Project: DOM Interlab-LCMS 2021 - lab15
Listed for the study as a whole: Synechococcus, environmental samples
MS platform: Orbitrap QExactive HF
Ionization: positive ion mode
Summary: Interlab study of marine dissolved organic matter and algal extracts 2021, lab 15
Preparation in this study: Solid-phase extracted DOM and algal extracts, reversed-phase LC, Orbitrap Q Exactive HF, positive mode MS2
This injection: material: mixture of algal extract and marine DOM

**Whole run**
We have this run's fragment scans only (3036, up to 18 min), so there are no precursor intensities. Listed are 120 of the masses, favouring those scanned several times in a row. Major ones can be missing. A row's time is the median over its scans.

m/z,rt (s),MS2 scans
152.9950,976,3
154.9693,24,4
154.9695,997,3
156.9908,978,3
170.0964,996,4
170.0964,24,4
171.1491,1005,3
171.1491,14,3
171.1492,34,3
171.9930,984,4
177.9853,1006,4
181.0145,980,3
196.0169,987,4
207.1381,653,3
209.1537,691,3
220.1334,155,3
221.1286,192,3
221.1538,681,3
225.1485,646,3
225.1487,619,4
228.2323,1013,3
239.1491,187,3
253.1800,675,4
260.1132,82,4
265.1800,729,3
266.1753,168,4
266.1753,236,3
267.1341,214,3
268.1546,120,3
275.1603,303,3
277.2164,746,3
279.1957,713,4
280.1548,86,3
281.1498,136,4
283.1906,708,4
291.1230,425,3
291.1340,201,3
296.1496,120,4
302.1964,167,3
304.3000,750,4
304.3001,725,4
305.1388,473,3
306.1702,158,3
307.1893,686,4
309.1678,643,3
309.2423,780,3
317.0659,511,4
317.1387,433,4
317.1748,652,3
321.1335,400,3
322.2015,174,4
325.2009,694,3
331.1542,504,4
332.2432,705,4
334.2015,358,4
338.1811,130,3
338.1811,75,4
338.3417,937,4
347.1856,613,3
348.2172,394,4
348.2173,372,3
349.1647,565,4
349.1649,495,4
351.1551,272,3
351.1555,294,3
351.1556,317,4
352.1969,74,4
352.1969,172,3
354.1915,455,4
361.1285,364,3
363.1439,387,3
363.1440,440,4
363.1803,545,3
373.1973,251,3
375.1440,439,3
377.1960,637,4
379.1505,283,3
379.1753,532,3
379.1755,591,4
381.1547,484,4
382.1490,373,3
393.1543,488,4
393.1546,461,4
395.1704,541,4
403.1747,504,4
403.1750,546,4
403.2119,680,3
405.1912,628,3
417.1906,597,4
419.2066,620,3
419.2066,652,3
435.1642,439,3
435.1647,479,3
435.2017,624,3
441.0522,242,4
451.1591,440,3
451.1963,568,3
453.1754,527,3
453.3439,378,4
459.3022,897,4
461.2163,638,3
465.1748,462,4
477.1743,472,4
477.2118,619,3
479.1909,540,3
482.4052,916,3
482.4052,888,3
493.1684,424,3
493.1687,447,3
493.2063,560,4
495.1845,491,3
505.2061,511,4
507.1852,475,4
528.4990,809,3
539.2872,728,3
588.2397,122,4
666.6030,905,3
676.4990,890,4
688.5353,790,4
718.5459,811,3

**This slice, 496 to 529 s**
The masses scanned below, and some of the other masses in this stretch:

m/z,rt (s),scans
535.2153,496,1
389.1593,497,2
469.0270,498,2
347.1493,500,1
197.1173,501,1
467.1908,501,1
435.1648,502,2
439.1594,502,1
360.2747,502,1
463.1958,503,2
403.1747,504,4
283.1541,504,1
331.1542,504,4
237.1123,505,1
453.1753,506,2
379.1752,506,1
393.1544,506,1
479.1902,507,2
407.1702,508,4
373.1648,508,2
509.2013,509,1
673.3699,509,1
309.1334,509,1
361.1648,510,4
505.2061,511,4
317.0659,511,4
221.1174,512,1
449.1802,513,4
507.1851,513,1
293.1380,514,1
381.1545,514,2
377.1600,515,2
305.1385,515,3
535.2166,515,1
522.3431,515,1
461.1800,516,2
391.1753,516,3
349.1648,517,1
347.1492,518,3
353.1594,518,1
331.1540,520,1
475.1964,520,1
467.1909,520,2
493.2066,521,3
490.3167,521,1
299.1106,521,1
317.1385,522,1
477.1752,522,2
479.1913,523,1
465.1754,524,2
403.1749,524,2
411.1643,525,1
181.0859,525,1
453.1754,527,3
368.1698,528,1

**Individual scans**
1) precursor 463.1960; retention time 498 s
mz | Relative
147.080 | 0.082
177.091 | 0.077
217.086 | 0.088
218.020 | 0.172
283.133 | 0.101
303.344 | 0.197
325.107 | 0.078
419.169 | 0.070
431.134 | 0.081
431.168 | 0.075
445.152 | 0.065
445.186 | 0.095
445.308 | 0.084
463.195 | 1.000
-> Ion formula probably C24H31O9+. Estimated probability 0.82.
Annotated peaks: 463.195 = precursor; 445.186 = C24H29O8+ (loss of H2O); 283.133 = C18H19O3+; 217.086 = C13H13O3+; 177.091 = C11H13O2+; 147.080 = C10H11O+

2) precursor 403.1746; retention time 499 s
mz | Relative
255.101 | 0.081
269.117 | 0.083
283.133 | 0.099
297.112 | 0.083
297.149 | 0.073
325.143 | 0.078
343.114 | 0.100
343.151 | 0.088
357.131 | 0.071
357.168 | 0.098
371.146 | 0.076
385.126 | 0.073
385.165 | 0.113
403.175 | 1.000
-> Composition C22H27O7+; not identified further. Estimated probability 0.96.
Annotated peaks: 403.175 = precursor; 385.165 = C22H25O6+ (loss of H2O); 325.143 = C20H21O4+ (loss of C2H6O3); 297.149 = C19H21O3+; 297.112 = C18H17O4+; 283.133 = C18H19O3+; 269.117 = C17H17O3+; 255.101 = C16H15O3+

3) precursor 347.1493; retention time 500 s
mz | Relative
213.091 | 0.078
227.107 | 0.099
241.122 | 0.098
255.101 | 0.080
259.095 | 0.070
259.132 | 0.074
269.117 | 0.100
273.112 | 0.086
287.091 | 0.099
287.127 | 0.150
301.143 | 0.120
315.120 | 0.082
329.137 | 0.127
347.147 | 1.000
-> Unknown.

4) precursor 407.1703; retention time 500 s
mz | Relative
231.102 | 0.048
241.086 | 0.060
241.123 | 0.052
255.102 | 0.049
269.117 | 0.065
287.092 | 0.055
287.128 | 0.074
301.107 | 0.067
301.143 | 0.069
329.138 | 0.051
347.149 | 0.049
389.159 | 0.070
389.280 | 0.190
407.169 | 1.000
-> Ion formula probably C21H27O8+. Estimated probability 0.89.
Annotated peaks: 407.169 = precursor; 389.159 = C21H25O7+ (loss of H2O); 347.149 = C19H23O6+ (loss of C2H4O2); 329.138 = C19H21O5+ (loss of C2H6O3); 301.143 = C18H21O4+; 301.107 = C17H17O5+; 287.128 = C17H19O4+; 287.092 = C16H15O5+; 269.117 = C17H17O3+; 255.102 = C16H15O3+; 241.123 = C16H17O2+; 241.086 = C15H13O3+; 231.102 = C14H15O3+

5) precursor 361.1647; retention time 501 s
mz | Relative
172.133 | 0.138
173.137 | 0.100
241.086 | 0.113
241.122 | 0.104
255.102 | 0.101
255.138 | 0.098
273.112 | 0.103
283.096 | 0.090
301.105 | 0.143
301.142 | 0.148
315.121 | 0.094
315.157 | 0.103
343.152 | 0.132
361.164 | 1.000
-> C20H25O6+; most likely C20H24O6 as [M+H]+. No structure assigned. Estimated probability 0.84.
Annotated peaks: 361.164 = precursor; 273.112 = C16H17O4+ (loss of C4H8O2); 255.138 = C17H19O2+; 255.102 = C16H15O3+; 241.122 = C16H17O2+; 241.086 = C15H13O3+

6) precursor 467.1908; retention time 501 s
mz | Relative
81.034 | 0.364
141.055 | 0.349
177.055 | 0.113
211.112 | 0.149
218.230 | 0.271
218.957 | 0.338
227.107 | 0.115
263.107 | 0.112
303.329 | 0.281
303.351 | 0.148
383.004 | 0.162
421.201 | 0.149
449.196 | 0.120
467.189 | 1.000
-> Low-mass fragments fit 141.055 C7H9O3+, 81.034 C5H5O+.

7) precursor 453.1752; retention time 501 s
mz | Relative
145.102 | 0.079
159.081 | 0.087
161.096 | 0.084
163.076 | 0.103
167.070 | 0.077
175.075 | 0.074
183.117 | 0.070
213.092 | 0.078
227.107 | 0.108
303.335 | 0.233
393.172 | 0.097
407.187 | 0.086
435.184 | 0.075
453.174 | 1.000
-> Low-mass fragments fit 145.102 C11H13+.

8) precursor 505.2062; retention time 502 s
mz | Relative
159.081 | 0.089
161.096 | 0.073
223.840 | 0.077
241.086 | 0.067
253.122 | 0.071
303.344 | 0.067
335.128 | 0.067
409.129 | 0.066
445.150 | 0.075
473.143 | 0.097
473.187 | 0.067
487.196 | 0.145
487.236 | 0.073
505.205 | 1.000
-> Ion formula probably C26H33O10+. Estimated probability 0.58.
Annotated peaks: 505.205 = precursor; 487.196 = C26H31O9+ (loss of H2O); 445.150 = C23H25O9+ (loss of C3H8O); 409.129 = C23H21O7+; 253.122 = C17H17O2+; 241.086 = C15H13O3+; 161.096 = C11H13O+; 159.081 = C11H11O+

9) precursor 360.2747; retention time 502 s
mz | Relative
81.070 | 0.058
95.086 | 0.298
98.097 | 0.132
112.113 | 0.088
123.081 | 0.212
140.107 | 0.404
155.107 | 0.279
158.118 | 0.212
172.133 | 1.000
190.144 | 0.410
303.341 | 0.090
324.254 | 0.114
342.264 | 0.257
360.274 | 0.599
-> C19H38NO5+; most likely C19H37NO5 as [M+H]+. No structure assigned. Estimated probability 0.95.
Annotated peaks: 360.274 = precursor; 342.264 = C19H36NO4+ (loss of H2O); 324.254 = C19H34NO3+ (loss of 2 H2O); 190.144 = C9H20NO3+; 172.133 = C9H18NO2+; 158.118 = C8H16NO2+; 155.107 = C9H15O2+; 140.107 = C8H14NO+; 123.081 = C8H11O+; 112.113 = C7H14N+; 98.097 = C6H12N+; 95.086 = C7H11+; 81.070 = C6H9+

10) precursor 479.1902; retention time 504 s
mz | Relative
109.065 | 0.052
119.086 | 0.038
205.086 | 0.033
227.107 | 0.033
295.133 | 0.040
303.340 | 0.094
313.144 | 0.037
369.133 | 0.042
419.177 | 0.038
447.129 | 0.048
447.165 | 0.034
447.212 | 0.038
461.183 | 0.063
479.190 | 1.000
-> Ion formula probably C24H31O10+. This scan alone may not settle the call. Estimated probability 0.73.
Annotated peaks: 479.190 = precursor; 461.183 = C24H29O9+ (loss of H2O); 447.165 = C23H27O9+ (loss of CH4O); 369.133 = C21H21O6+; 313.144 = C19H21O4+; 295.133 = C19H19O3+; 227.107 = C15H15O2+; 205.086 = C12H13O3+; 119.086 = C9H11+; 109.065 = C7H9O+

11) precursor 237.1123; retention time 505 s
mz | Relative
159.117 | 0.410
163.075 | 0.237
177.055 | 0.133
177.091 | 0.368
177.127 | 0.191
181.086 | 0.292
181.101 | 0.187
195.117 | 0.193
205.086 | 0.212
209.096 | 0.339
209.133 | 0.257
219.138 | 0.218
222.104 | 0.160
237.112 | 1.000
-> Composition C13H17O4+; not identified further. Estimated probability 1.00.
Annotated peaks: 237.112 = precursor; 205.086 = C12H13O3+ (loss of CH4O); 181.086 = C10H13O3+ (loss of C3H4O); 177.091 = C11H13O2+ (loss of C2H4O2); 177.055 = C10H9O3+ (loss of C3H8O); 163.075 = C10H11O2+ (loss of C3H6O2); 159.117 = C12H15+ (loss of CH2O4)

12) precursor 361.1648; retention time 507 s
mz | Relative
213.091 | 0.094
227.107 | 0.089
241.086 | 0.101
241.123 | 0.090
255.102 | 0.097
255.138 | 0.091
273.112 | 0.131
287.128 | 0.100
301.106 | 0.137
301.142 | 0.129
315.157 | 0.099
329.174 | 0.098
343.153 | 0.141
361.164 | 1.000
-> C20H25O6+; most likely C20H24O6 as [M+H]+. No structure assigned. Estimated probability 0.87.
Annotated peaks: 361.164 = precursor; 287.128 = C17H19O4+ (loss of C3H6O2); 273.112 = C16H17O4+ (loss of C4H8O2); 255.138 = C17H19O2+; 255.102 = C16H15O3+; 241.123 = C16H17O2+; 241.086 = C15H13O3+; 227.107 = C15H15O2+; 213.091 = C14H13O2+

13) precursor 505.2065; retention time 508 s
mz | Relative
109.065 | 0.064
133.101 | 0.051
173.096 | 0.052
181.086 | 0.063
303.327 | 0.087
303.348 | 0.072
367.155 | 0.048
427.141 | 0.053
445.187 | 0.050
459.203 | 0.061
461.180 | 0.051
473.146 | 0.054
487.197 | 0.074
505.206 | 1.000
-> Ion formula probably C26H33O10+. Estimated probability 0.79.
Annotated peaks: 505.206 = precursor; 487.197 = C26H31O9+ (loss of H2O); 459.203 = C25H31O8+ (loss of CH2O2); 445.187 = C24H29O8+ (loss of C2H4O2); 367.155 = C22H23O5+; 181.086 = C10H13O3+; 173.096 = C12H13O+; 133.101 = C10H13+; 109.065 = C7H9O+

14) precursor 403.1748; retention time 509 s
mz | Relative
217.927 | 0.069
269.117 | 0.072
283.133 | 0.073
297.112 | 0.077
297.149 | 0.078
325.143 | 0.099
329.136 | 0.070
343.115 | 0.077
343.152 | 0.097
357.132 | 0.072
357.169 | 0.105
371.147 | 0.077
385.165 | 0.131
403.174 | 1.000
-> C22H27O7+; most likely C22H26O7 as [M+H]+. No structure assigned. Estimated probability 0.87.
Annotated peaks: 403.174 = precursor; 385.165 = C22H25O6+ (loss of H2O); 325.143 = C20H21O4+ (loss of C2H6O3); 297.149 = C19H21O3+; 297.112 = C18H17O4+; 283.133 = C18H19O3+; 269.117 = C17H17O3+

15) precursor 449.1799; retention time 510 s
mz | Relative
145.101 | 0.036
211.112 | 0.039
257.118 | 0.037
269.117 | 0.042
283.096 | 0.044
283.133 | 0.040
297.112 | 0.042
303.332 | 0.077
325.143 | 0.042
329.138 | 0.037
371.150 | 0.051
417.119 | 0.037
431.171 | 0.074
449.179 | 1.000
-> Ion formula probably C23H29O9+. This scan alone may not settle the call. Estimated probability 0.69.
Annotated peaks: 449.179 = precursor; 431.171 = C23H27O8+ (loss of H2O); 371.150 = C21H23O6+ (loss of C2H6O3); 325.143 = C20H21O4+; 297.112 = C18H17O4+; 283.133 = C18H19O3+; 269.117 = C17H17O3+; 257.118 = C16H17O3+; 211.112 = C15H15O+; 145.101 = C11H13+

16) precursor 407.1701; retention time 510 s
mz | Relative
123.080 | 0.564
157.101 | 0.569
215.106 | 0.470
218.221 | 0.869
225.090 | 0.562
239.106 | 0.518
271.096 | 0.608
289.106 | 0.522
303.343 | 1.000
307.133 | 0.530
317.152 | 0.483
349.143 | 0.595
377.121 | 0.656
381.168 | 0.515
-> Ion formula probably C21H27O8+.

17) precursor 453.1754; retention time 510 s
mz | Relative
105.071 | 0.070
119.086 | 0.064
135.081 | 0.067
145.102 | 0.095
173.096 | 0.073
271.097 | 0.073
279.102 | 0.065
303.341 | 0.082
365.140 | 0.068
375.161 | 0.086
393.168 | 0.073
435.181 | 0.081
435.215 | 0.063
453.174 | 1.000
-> Ion formula probably C22H29O10+. This scan alone may not settle the call. Estimated probability 0.76.
Annotated peaks: 453.174 = precursor; 271.097 = C16H15O4+; 173.096 = C12H13O+; 145.102 = C11H13+; 135.081 = C9H11O+; 119.086 = C9H11+; 105.071 = C8H9+

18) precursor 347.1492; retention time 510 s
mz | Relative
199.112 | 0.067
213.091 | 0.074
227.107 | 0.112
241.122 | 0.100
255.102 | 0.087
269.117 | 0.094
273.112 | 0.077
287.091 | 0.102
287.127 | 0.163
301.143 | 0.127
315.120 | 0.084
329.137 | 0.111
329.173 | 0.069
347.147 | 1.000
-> Unassigned.

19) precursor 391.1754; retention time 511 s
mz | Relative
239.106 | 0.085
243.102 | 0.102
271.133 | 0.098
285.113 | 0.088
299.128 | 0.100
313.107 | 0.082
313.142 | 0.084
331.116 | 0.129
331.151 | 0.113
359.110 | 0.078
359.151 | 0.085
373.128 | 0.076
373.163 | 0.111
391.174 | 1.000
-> C21H27O7+; most likely C21H26O7 as [M+H]+. No structure assigned. Estimated probability 0.90.
Chance of each structure for C21H26O7 [M+H]+: Salvinorin B, COC(=O)C1CC(O)C(=O)C2C1(C)CCC1C(=O)OC(c3ccoc3)CC12C, p=0.46; COC1C(=O)C=C(C)C2CC3OC(=O)CC4C(C)C(=O)C5(O)OCC34C5C21C, p=0.09; something else, p=0.45
Annotated peaks: 391.174 = precursor; 359.151 = C20H23O6+ (loss of CH4O); 313.107 = C18H17O5+; 299.128 = C18H19O4+ (loss of C3H8O3); 285.113 = C17H17O4+; 271.133 = C17H19O3+; 243.102 = C15H15O3+; 239.106 = C16H15O2+

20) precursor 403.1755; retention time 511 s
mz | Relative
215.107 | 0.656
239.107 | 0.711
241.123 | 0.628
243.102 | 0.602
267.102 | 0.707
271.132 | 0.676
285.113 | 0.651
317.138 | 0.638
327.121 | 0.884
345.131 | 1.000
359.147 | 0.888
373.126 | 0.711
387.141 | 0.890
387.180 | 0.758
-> Ion formula probably C22H27O7+. Estimated probability 0.67.
Annotated peaks: 317.138 = C18H21O5+ (loss of C4H6O2); 285.113 = C17H17O4+; 267.102 = C17H15O3+; 243.102 = C15H15O3+; 241.123 = C16H17O2+; 239.107 = C16H15O2+; 215.107 = C14H15O2+

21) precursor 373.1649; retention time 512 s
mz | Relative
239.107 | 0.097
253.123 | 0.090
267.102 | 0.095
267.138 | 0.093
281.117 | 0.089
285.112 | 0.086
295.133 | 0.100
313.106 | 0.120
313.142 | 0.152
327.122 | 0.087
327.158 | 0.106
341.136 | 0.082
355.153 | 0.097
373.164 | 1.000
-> Ion formula probably C21H25O6+. Estimated probability 0.88.
Annotated peaks: 373.164 = precursor; 295.133 = C19H19O3+ (loss of C2H6O3); 285.112 = C17H17O4+ (loss of C4H8O2); 281.117 = C18H17O3+ (loss of C3H8O3); 267.138 = C18H19O2+; 267.102 = C17H15O3+; 253.123 = C17H17O2+; 239.107 = C16H15O2+

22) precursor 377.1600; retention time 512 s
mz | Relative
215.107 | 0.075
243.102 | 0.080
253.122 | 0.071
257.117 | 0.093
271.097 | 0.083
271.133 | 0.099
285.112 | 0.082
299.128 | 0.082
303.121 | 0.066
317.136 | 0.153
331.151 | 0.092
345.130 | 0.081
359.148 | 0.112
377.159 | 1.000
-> C20H25O7+; most likely C20H24O7 as [M+H]+. No structure assigned. Estimated probability 0.74.
Annotated peaks: 377.159 = precursor; 299.128 = C18H19O4+ (loss of C2H6O3); 285.112 = C17H17O4+ (loss of C3H8O3); 271.133 = C17H19O3+; 271.097 = C16H15O4+; 257.117 = C16H17O3+; 253.122 = C17H17O2+; 243.102 = C15H15O3+; 215.107 = C14H15O2+

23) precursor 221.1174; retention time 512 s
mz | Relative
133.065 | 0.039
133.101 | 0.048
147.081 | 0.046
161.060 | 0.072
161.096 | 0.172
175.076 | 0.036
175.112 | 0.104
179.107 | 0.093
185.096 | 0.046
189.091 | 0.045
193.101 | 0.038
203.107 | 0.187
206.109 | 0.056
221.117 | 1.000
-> Composition C13H17O3+; not identified further. Estimated probability 0.99.
Annotated peaks: 221.117 = precursor; 203.107 = C13H15O2+ (loss of H2O); 189.091 = C12H13O2+ (loss of CH4O); 185.096 = C13H13O+ (loss of 2 H2O); 179.107 = C11H15O2+ (loss of C2H2O); 175.112 = C12H15O+ (loss of CH2O2); 175.076 = C11H11O2+ (loss of C2H6O); 161.096 = C11H13O+ (loss of C2H4O2); 161.060 = C10H9O2+ (loss of C3H8O); 147.081 = C10H11O+ (loss of C3H6O2); 133.101 = C10H13+ (loss of C3H4O3); 133.065 = C9H9O+ (loss of C4H8O2)

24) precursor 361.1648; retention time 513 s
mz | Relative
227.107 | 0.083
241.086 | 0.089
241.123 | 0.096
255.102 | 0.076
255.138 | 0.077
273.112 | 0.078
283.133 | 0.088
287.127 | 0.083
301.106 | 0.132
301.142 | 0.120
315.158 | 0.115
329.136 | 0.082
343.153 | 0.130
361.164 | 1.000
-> C20H25O6+; most likely C20H24O6 as [M+H]+. No structure assigned. Estimated probability 0.80.
Chance of each structure for C20H24O6 [M+H]+: COC(=O)C12C(=O)CCCC1CC(=O)C1=C2CCC2(C)C(=O)CCC12O, p=0.22; C=C1CC23CC1(O)CCC2C12CCC(=O)C(C)(C(=O)O1)C2C3C(=O)OC, p=0.04; C=C1CC23CC1(O)CCC2C12CC4OC4C(C)(C(=O)O1)C2C3C(=O)OC, p=0.03; something else, p=0.71
Annotated peaks: 361.164 = precursor; 283.133 = C18H19O3+ (loss of C2H6O3); 255.138 = C17H19O2+; 255.102 = C16H15O3+; 241.123 = C16H17O2+; 241.086 = C15H13O3+; 227.107 = C15H15O2+

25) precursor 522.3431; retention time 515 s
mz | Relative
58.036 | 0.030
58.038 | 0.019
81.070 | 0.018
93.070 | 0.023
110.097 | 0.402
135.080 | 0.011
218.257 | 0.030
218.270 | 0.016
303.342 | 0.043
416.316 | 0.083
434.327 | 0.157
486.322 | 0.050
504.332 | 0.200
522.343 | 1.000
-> Composition C29H48NO7+; not identified further. Estimated probability 0.99.
Annotated peaks: 522.343 = precursor; 504.332 = C29H46NO6+ (loss of H2O); 486.322 = C29H44NO5+ (loss of 2 H2O); 434.327 = C26H44NO4+ (loss of C3H4O3); 416.316 = C26H42NO3+; 110.097 = C7H12N+; 93.070 = C7H9+; 81.070 = C6H9+

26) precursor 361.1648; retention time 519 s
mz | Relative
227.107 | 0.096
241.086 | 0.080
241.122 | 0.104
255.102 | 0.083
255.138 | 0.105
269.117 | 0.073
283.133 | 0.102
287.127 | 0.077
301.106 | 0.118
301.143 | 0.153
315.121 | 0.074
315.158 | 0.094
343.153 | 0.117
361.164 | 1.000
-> C20H25O6+; most likely C20H24O6 as [M+H]+. No structure assigned. Estimated probability 0.87.
Annotated peaks: 361.164 = precursor; 283.133 = C18H19O3+ (loss of C2H6O3); 269.117 = C17H17O3+ (loss of C3H8O3); 255.138 = C17H19O2+; 255.102 = C16H15O3+; 241.122 = C16H17O2+; 241.086 = C15H13O3+; 227.107 = C15H15O2+

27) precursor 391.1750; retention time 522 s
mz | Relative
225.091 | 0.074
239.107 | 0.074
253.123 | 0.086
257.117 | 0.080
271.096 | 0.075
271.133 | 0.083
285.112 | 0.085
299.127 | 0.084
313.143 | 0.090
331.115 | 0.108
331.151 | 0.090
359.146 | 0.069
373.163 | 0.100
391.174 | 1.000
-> C21H27O7+; most likely C21H26O7 as [M+H]+. No structure assigned. Estimated probability 0.86.
Annotated peaks: 391.174 = precursor; 313.143 = C19H21O4+ (loss of C2H6O3); 285.112 = C17H17O4+; 271.133 = C17H19O3+; 271.096 = C16H15O4+; 253.123 = C17H17O2+; 239.107 = C16H15O2+; 225.091 = C15H13O2+

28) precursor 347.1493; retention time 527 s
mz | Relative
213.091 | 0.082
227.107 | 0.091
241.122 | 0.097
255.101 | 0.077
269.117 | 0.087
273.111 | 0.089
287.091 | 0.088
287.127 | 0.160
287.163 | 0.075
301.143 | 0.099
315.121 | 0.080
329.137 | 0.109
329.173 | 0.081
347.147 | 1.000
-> Unassigned.

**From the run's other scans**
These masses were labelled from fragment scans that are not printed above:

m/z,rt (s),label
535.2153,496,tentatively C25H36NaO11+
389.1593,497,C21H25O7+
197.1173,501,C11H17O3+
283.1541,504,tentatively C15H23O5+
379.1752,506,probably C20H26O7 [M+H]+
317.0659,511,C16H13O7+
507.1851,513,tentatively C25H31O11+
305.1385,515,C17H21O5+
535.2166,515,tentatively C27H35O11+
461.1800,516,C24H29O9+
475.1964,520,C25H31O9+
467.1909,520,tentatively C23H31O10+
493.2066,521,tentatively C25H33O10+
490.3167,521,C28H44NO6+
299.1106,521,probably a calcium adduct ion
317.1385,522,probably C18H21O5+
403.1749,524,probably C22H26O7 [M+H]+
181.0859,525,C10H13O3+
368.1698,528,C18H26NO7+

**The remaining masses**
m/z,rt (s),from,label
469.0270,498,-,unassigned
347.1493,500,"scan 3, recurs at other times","unassigned (perhaps background, or a peak's tail)"
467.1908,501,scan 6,unassigned
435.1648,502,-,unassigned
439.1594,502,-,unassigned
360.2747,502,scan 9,probably C19H37NO5 [M+H]+
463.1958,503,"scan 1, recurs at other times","tentatively C24H31O9+ (perhaps background, or a peak's tail)"
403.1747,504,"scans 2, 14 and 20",probably C22H26O7 [M+H]+
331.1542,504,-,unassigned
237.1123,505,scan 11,C13H17O4+
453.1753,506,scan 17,tentatively C22H29O10+
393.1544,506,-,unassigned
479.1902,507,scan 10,tentatively C24H31O10+
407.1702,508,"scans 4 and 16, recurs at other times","tentatively C21H27O8+ (perhaps background, or a peak's tail)"
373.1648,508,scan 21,tentatively C21H25O6+
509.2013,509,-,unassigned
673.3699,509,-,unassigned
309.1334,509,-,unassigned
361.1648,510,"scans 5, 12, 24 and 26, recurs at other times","probably C20H24O6 [M+H]+ (perhaps background, or a peak's tail)"
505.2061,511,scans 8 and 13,tentatively C26H33O10+
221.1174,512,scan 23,C13H17O3+
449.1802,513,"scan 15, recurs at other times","tentatively C23H29O9+ (perhaps background, or a peak's tail)"
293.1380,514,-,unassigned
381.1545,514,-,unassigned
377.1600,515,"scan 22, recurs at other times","probably C20H24O7 [M+H]+ (perhaps background, or a peak's tail)"
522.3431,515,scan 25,C29H48NO7+
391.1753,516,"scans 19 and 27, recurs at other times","probably C21H26O7 [M+H]+ (perhaps background, or a peak's tail)"
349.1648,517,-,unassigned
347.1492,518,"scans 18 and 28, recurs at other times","unassigned (perhaps background, or a peak's tail)"
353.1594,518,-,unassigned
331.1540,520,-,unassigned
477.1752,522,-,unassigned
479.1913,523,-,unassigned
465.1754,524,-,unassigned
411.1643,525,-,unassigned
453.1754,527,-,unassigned